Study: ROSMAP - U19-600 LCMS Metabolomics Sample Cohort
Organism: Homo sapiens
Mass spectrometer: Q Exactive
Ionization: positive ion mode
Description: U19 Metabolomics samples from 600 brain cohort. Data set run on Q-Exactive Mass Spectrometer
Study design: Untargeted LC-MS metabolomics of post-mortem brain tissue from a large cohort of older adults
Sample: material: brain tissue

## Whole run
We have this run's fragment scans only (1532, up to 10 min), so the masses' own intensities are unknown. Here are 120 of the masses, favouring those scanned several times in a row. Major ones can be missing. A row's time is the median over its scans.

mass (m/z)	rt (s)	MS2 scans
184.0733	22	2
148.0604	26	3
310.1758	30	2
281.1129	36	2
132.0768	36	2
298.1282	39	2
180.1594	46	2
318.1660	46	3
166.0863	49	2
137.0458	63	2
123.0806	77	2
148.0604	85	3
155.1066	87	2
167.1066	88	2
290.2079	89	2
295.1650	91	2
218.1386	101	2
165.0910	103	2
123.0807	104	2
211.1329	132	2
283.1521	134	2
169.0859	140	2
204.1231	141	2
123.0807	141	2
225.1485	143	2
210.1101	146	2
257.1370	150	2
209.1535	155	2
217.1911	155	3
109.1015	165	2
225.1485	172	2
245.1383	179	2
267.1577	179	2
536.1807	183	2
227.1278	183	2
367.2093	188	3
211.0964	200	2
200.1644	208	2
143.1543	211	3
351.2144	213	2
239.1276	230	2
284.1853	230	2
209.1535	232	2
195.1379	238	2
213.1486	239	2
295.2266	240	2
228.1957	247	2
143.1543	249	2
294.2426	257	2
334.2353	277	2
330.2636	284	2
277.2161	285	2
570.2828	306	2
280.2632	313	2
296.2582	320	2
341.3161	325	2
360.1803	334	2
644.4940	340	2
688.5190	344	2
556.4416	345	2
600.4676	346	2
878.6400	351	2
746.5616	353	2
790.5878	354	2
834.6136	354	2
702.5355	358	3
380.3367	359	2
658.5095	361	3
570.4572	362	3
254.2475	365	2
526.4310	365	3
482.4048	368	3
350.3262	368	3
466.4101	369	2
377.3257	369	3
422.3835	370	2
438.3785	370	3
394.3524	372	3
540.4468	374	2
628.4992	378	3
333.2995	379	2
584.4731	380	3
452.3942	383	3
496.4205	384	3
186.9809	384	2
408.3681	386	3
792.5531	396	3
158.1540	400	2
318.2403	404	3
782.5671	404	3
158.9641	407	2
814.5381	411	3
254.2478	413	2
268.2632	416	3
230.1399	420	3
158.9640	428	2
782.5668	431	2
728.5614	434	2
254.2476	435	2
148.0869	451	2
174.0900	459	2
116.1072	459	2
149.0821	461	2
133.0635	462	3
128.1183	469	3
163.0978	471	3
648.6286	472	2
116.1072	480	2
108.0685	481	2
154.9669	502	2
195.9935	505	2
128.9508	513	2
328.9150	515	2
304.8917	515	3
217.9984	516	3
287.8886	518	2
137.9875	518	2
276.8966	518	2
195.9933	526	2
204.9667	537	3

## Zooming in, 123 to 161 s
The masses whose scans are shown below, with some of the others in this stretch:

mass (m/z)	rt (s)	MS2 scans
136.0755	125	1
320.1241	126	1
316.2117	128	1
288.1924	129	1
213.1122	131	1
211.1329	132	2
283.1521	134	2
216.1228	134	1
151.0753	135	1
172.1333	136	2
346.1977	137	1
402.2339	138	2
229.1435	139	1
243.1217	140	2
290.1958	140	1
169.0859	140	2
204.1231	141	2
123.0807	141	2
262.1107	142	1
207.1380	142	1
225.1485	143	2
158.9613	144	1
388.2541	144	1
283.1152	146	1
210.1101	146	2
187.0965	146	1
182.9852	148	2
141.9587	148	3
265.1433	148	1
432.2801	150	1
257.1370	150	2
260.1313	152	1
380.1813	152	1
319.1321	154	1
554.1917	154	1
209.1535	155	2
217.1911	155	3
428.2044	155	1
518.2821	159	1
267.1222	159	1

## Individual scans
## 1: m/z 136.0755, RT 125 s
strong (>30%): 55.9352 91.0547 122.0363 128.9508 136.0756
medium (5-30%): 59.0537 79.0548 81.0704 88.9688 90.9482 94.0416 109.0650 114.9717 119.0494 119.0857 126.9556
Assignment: Ion formula probably C8H10NO+. Much of the strong signal is not assigned to this ion.

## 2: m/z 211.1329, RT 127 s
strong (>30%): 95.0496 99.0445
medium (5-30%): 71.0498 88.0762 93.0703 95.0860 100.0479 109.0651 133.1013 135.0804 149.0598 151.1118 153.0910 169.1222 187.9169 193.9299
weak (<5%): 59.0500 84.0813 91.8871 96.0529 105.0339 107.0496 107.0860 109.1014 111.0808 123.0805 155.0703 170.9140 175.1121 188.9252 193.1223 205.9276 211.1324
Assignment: Ion formula C12H19O3+; adduct and structure open.
Peak formulas, by exact mass:
- 211.1324 C12H19O3+ (precursor)
- 175.1121 C12H15O+ (2 H2O lost)
- 169.1222 C10H17O2+ (C2H2O lost)
- 153.0910 C9H13O2+ (C3H6O lost)
- 151.1118 C10H15O+ (C2H4O2 lost)
- 149.0598 C9H9O2+
- 135.0804 C9H11O+ (C3H8O2 lost)
- 133.1013 C10H13+ (C2H6O3 lost)
- 109.0651 C7H9O+
- 107.0860 C8H11+
- 105.0339 C7H5O+
- 99.0445 C5H7O2+
- 95.0860 C7H11+
- 95.0496 C6H7O+
- 93.0703 C7H9+
- 71.0498 C4H7O+
- 59.0500 C3H7O+

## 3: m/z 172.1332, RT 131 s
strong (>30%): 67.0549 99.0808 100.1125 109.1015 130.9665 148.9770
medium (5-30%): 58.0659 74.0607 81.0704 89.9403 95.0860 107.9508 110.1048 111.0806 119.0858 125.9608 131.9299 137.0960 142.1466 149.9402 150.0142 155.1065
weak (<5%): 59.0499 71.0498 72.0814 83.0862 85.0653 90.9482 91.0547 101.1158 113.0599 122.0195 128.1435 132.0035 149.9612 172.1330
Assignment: Ion formula C9H18NO2+; adduct and structure open.
Peak formulas, by exact mass:
- 172.1330 C9H18NO2+ (precursor)
- 155.1065 C9H15O2+ (NH3 lost)
- 137.0960 C9H13O+ (H2O + NH3 lost)
- 119.0858 C9H11+ (2 H2O + NH3 lost)
- 111.0806 C7H11O+ (C2H7NO lost)
- 109.1015 C8H13+ (CH5NO2 lost)
- 99.0808 C6H11O+ (C3H7NO lost)
- 95.0860 C7H11+ (C2H7NO2 lost)
- 83.0862 C6H11+ (C3H7NO2 lost)
- 81.0704 C6H9+ (C3H9NO2 lost)
- 67.0549 C5H7+

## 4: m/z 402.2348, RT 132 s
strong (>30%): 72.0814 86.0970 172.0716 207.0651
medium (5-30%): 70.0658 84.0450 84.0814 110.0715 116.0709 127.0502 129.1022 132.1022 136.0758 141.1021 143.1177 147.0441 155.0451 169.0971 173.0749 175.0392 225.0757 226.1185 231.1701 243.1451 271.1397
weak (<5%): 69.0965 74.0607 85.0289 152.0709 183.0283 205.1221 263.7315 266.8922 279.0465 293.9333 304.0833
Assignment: Ion C17H32N5O6+, likely [M+H]+ of C17H31N5O6; structure open.
Peak formulas, by exact mass:
- 271.1397 C11H19N4O4+
- 243.1451 C10H19N4O3+
- 231.1701 C11H23N2O3+
- 226.1185 C10H16N3O3+
- 225.0757 C11H13O5+
- 207.0651 C11H11O4+
- 183.0283 C8H7O5+
- 175.0392 C10H7O3+
- 172.0716 C6H10N3O3+
- 169.0971 C8H13N2O2+
- 155.0451 C6H7N2O3+
- 152.0709 C8H10NO2+
- 147.0441 C9H7O2+
- 143.1177 C7H15N2O+
- 141.1021 C7H13N2O+
- 136.0758 C8H10NO+
- 132.1022 C6H14NO2+
- 129.1022 C6H13N2O+
- 127.0502 C5H7N2O2+
- 116.0709 C5H10NO2+
- 110.0715 C5H8N3+
- 86.0970 C5H12N+
- 85.0289 C4H5O2+
- 84.0814 C5H10N+
- 84.0450 C4H6NO+
- 74.0607 C3H8NO+
- 72.0814 C4H10N+
- 70.0658 C4H8N+

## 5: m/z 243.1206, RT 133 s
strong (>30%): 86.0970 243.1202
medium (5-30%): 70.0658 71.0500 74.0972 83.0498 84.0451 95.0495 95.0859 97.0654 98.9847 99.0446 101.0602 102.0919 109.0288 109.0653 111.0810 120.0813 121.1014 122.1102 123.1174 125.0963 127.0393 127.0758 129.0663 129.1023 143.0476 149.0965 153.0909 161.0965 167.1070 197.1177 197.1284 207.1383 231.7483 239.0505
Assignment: Small ions: 120.0813 C8H10N+, 102.0919 C5H12NO+, 101.0602 C5H9O2+, 86.0970 C5H12N+. Often a marker: 120.0813 (phenylalanine immonium), 86.0970 (leucine or isoleucine immonium); isomers are possible. No formula scored well. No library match.

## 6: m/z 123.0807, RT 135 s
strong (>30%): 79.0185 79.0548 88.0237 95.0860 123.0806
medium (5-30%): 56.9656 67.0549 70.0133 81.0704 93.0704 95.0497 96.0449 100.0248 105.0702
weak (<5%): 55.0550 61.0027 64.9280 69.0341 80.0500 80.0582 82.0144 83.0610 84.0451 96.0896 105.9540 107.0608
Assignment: Ion C8H11O+, likely [M+H]+ of C8H10O; structure open.
Peak formulas, by exact mass:
- 123.0806 C8H11O+ (precursor)
- 105.0702 C8H9+ (H2O lost)
- 95.0860 C7H11+ (CO lost)
- 95.0497 C6H7O+ (C2H4 lost)
- 93.0704 C7H9+ (CH2O lost)
- 81.0704 C6H9+ (C2H2O lost)
- 79.0548 C6H7+ (C2H4O lost)
- 79.0185 C5H3O+ (C3H8 lost)
- 67.0549 C5H7+ (C3H4O lost)

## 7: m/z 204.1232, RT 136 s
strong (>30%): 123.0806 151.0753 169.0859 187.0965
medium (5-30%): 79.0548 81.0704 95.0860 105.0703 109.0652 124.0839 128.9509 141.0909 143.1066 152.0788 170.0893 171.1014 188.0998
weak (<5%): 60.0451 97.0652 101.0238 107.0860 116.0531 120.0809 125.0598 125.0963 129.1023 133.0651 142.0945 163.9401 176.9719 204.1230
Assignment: Ion formula C9H18NO4+; adduct and structure open.
Peak formulas, by exact mass:
- 204.1230 C9H18NO4+ (precursor)
- 187.0965 C9H15O4+ (NH3 lost)
- 169.0859 C9H13O3+ (H2O + NH3 lost)
- 151.0753 C9H11O2+ (2 H2O + NH3 lost)
- 143.1066 C8H15O2+ (CH3NO2 lost)
- 141.0909 C8H13O2+ (CH5NO2 lost)
- 123.0806 C8H11O+
- 109.0652 C7H9O+
- 105.0703 C8H9+
- 95.0860 C7H11+
- 81.0704 C6H9+
- 79.0548 C6H7+

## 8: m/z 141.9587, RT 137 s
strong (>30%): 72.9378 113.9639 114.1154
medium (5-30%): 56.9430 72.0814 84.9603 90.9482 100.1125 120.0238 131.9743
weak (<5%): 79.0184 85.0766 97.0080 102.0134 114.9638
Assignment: Likely inorganic or metal-containing ion.

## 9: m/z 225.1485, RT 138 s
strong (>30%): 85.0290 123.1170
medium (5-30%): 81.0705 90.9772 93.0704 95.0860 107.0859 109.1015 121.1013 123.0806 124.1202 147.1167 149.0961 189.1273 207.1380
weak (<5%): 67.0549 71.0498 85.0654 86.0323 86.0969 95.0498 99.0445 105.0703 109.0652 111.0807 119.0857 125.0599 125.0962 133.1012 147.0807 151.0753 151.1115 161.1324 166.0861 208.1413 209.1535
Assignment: Ion formula C13H21O3+; adduct and structure open.
Peak formulas, by exact mass:
- 207.1380 C13H19O2+ (H2O lost)
- 189.1273 C13H17O+ (2 H2O lost)
- 149.0961 C10H13O+ (C3H8O2 lost)
- 147.1167 C11H15+ (C2H6O3 lost)
- 125.0599 C7H9O2+
- 123.1170 C9H15+
- 123.0806 C8H11O+
- 121.1013 C9H13+
- 119.0857 C9H11+
- 109.1015 C8H13+
- 109.0652 C7H9O+
- 107.0859 C8H11+
- 99.0445 C5H7O2+
- 95.0860 C7H11+
- 93.0704 C7H9+
- 85.0290 C4H5O2+
- 81.0705 C6H9+
- 71.0498 C4H7O+

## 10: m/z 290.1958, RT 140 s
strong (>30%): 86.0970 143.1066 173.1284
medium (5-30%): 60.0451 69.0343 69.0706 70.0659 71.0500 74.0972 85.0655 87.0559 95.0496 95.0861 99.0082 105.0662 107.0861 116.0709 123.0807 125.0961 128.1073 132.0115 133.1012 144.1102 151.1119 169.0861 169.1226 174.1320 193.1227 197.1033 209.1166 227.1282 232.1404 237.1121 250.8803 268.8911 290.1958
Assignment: Ion formula probably C14H28NO5+. This scan alone may not settle the call.
Peak formulas, by exact mass:
- 290.1958 C14H28NO5+ (precursor)
- 227.1282 C12H19O4+
- 209.1166 C12H17O3+
- 193.1227 C12H17O2+
- 169.1226 C10H17O2+
- 151.1119 C10H15O+
- 143.1066 C8H15O2+
- 133.1012 C10H13+
- 128.1073 C7H14NO+
- 125.0961 C8H13O+
- 123.0807 C8H11O+
- 116.0709 C5H10NO2+
- 107.0861 C8H11+
- 99.0082 C4H3O3+
- 95.0861 C7H11+
- 95.0496 C6H7O+
- 86.0970 C5H12N+
- 85.0655 C5H9O+
- 74.0972 C4H12N+
- 71.0500 C4H7O+
- 70.0659 C4H8N+
- 69.0706 C5H9+
- 69.0343 C4H5O+
- 60.0451 C2H6NO+

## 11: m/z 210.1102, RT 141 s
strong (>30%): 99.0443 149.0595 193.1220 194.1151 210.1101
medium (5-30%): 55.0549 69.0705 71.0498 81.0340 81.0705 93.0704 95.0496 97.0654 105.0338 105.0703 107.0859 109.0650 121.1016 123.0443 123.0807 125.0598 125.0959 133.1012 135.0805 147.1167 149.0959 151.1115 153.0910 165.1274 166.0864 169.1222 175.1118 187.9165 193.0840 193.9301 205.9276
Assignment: Ion formula C9H17NNaO3+; adduct and structure open. Another ion of the same compound would help confirm this.

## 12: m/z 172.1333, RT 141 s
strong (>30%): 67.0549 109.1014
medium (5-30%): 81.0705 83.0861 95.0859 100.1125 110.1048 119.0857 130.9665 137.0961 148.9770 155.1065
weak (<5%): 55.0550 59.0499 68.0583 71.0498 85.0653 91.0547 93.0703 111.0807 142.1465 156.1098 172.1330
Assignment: Ion C9H18NO2+, likely [M+NH4]+ of C9H14O2; structure open.
Peak formulas, by exact mass:
- 172.1330 C9H18NO2+ (precursor)
- 155.1065 C9H15O2+ (NH3 lost)
- 137.0961 C9H13O+ (H2O + NH3 lost)
- 119.0857 C9H11+ (2 H2O + NH3 lost)
- 111.0807 C7H11O+ (C2H7NO lost)
- 109.1014 C8H13+ (CH5NO2 lost)
- 95.0859 C7H11+ (C2H7NO2 lost)
- 83.0861 C6H11+ (C3H7NO2 lost)
- 81.0705 C6H9+ (C3H9NO2 lost)
- 67.0549 C5H7+
- 59.0499 C3H7O+

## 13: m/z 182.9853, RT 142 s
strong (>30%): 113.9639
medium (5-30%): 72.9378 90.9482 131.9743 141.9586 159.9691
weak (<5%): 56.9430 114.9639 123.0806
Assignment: Likely inorganic or metal-containing ion.

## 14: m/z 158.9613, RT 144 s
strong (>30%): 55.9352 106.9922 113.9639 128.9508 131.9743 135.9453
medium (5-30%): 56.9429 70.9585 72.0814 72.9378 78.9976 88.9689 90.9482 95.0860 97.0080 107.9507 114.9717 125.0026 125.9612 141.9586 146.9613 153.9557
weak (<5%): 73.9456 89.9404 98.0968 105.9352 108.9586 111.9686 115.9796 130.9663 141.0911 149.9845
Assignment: Likely salt cluster ion.

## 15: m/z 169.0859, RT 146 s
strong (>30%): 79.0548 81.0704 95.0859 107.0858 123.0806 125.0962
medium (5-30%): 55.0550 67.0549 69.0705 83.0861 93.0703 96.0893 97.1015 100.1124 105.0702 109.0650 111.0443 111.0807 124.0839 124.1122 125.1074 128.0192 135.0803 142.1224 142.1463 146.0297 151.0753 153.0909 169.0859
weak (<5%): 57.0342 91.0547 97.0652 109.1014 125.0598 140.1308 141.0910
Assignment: Ion formula C9H13O3+; adduct and structure open.
Peak formulas, by exact mass:
- 169.0859 C9H13O3+ (precursor)
- 151.0753 C9H11O2+ (H2O lost)
- 141.0910 C8H13O2+ (CO lost)
- 125.0962 C8H13O+ (CO2 lost)
- 123.0806 C8H11O+ (CH2O2 lost)
- 111.0807 C7H11O+ (C2H2O2 lost)
- 111.0443 C6H7O2+ (C3H6O lost)
- 109.0650 C7H9O+ (C2H4O2 lost)
- 107.0858 C8H11+ (CH2O3 lost)
- 105.0702 C8H9+ (CH2O2 + H2O lost)
- 97.1015 C7H13+ (C2O3 lost)
- 97.0652 C6H9O+ (C3H4O2 lost)
- 95.0859 C7H11+ (C2H2O3 lost)
- 93.0703 C7H9+ (C2H4O3 lost)
- 83.0861 C6H11+ (C3H2O3 lost)
- 81.0704 C6H9+ (C3H4O3 lost)
- 79.0548 C6H7+ (C3H6O3 lost)
- 69.0705 C5H9+
- 67.0549 C5H7+
- 57.0342 C3H5O+
- 55.0550 C4H7+

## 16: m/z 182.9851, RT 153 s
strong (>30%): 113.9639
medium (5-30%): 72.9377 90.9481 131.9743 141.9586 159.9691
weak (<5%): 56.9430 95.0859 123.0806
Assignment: Likely inorganic or metal-containing ion.

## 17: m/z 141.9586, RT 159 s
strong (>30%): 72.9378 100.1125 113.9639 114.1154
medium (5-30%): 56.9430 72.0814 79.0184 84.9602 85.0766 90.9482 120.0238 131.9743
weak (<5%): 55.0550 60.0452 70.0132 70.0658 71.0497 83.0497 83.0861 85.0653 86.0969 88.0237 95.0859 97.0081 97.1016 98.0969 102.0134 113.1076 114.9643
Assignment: Likely inorganic or metal-containing ion.

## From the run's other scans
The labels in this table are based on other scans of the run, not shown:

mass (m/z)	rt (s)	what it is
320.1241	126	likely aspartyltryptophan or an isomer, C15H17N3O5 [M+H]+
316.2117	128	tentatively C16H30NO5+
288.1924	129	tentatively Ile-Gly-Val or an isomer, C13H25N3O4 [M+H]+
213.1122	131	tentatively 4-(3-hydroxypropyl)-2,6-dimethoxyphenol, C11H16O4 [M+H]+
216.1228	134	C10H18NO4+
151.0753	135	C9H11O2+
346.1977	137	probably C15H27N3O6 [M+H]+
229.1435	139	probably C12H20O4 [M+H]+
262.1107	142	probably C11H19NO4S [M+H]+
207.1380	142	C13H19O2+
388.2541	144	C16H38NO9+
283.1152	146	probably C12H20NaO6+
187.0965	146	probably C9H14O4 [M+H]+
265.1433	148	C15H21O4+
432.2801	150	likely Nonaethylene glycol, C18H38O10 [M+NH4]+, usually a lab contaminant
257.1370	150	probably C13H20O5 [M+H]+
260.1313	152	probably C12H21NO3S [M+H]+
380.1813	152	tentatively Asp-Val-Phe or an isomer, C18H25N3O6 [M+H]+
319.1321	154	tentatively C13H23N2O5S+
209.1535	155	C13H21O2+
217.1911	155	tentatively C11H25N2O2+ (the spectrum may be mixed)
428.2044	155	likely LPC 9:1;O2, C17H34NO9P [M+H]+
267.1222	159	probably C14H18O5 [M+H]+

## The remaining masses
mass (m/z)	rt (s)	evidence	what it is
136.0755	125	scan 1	tentatively C8H10NO+ (the spectrum may be mixed)
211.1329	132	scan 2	C12H19O3+
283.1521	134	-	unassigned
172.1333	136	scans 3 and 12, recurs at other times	probably C9H14O2 [M+NH4]+ (perhaps background, or a peak's tail)
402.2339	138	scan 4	probably C17H31N5O6 [M+H]+
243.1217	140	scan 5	unassigned
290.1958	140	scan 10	tentatively C14H28NO5+
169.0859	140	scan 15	C9H13O3+
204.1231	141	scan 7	C9H18NO4+
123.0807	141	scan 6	probably C8H10O [M+H]+
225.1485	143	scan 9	C13H21O3+
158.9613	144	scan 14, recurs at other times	probably a salt cluster ion (perhaps background, or a peak's tail)
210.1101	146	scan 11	probably C9H17NNaO3+
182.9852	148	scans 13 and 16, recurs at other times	probably an inorganic or metal-containing ion (perhaps background, or a peak's tail)
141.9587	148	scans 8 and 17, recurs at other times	probably an inorganic or metal-containing ion (perhaps background, or a peak's tail)
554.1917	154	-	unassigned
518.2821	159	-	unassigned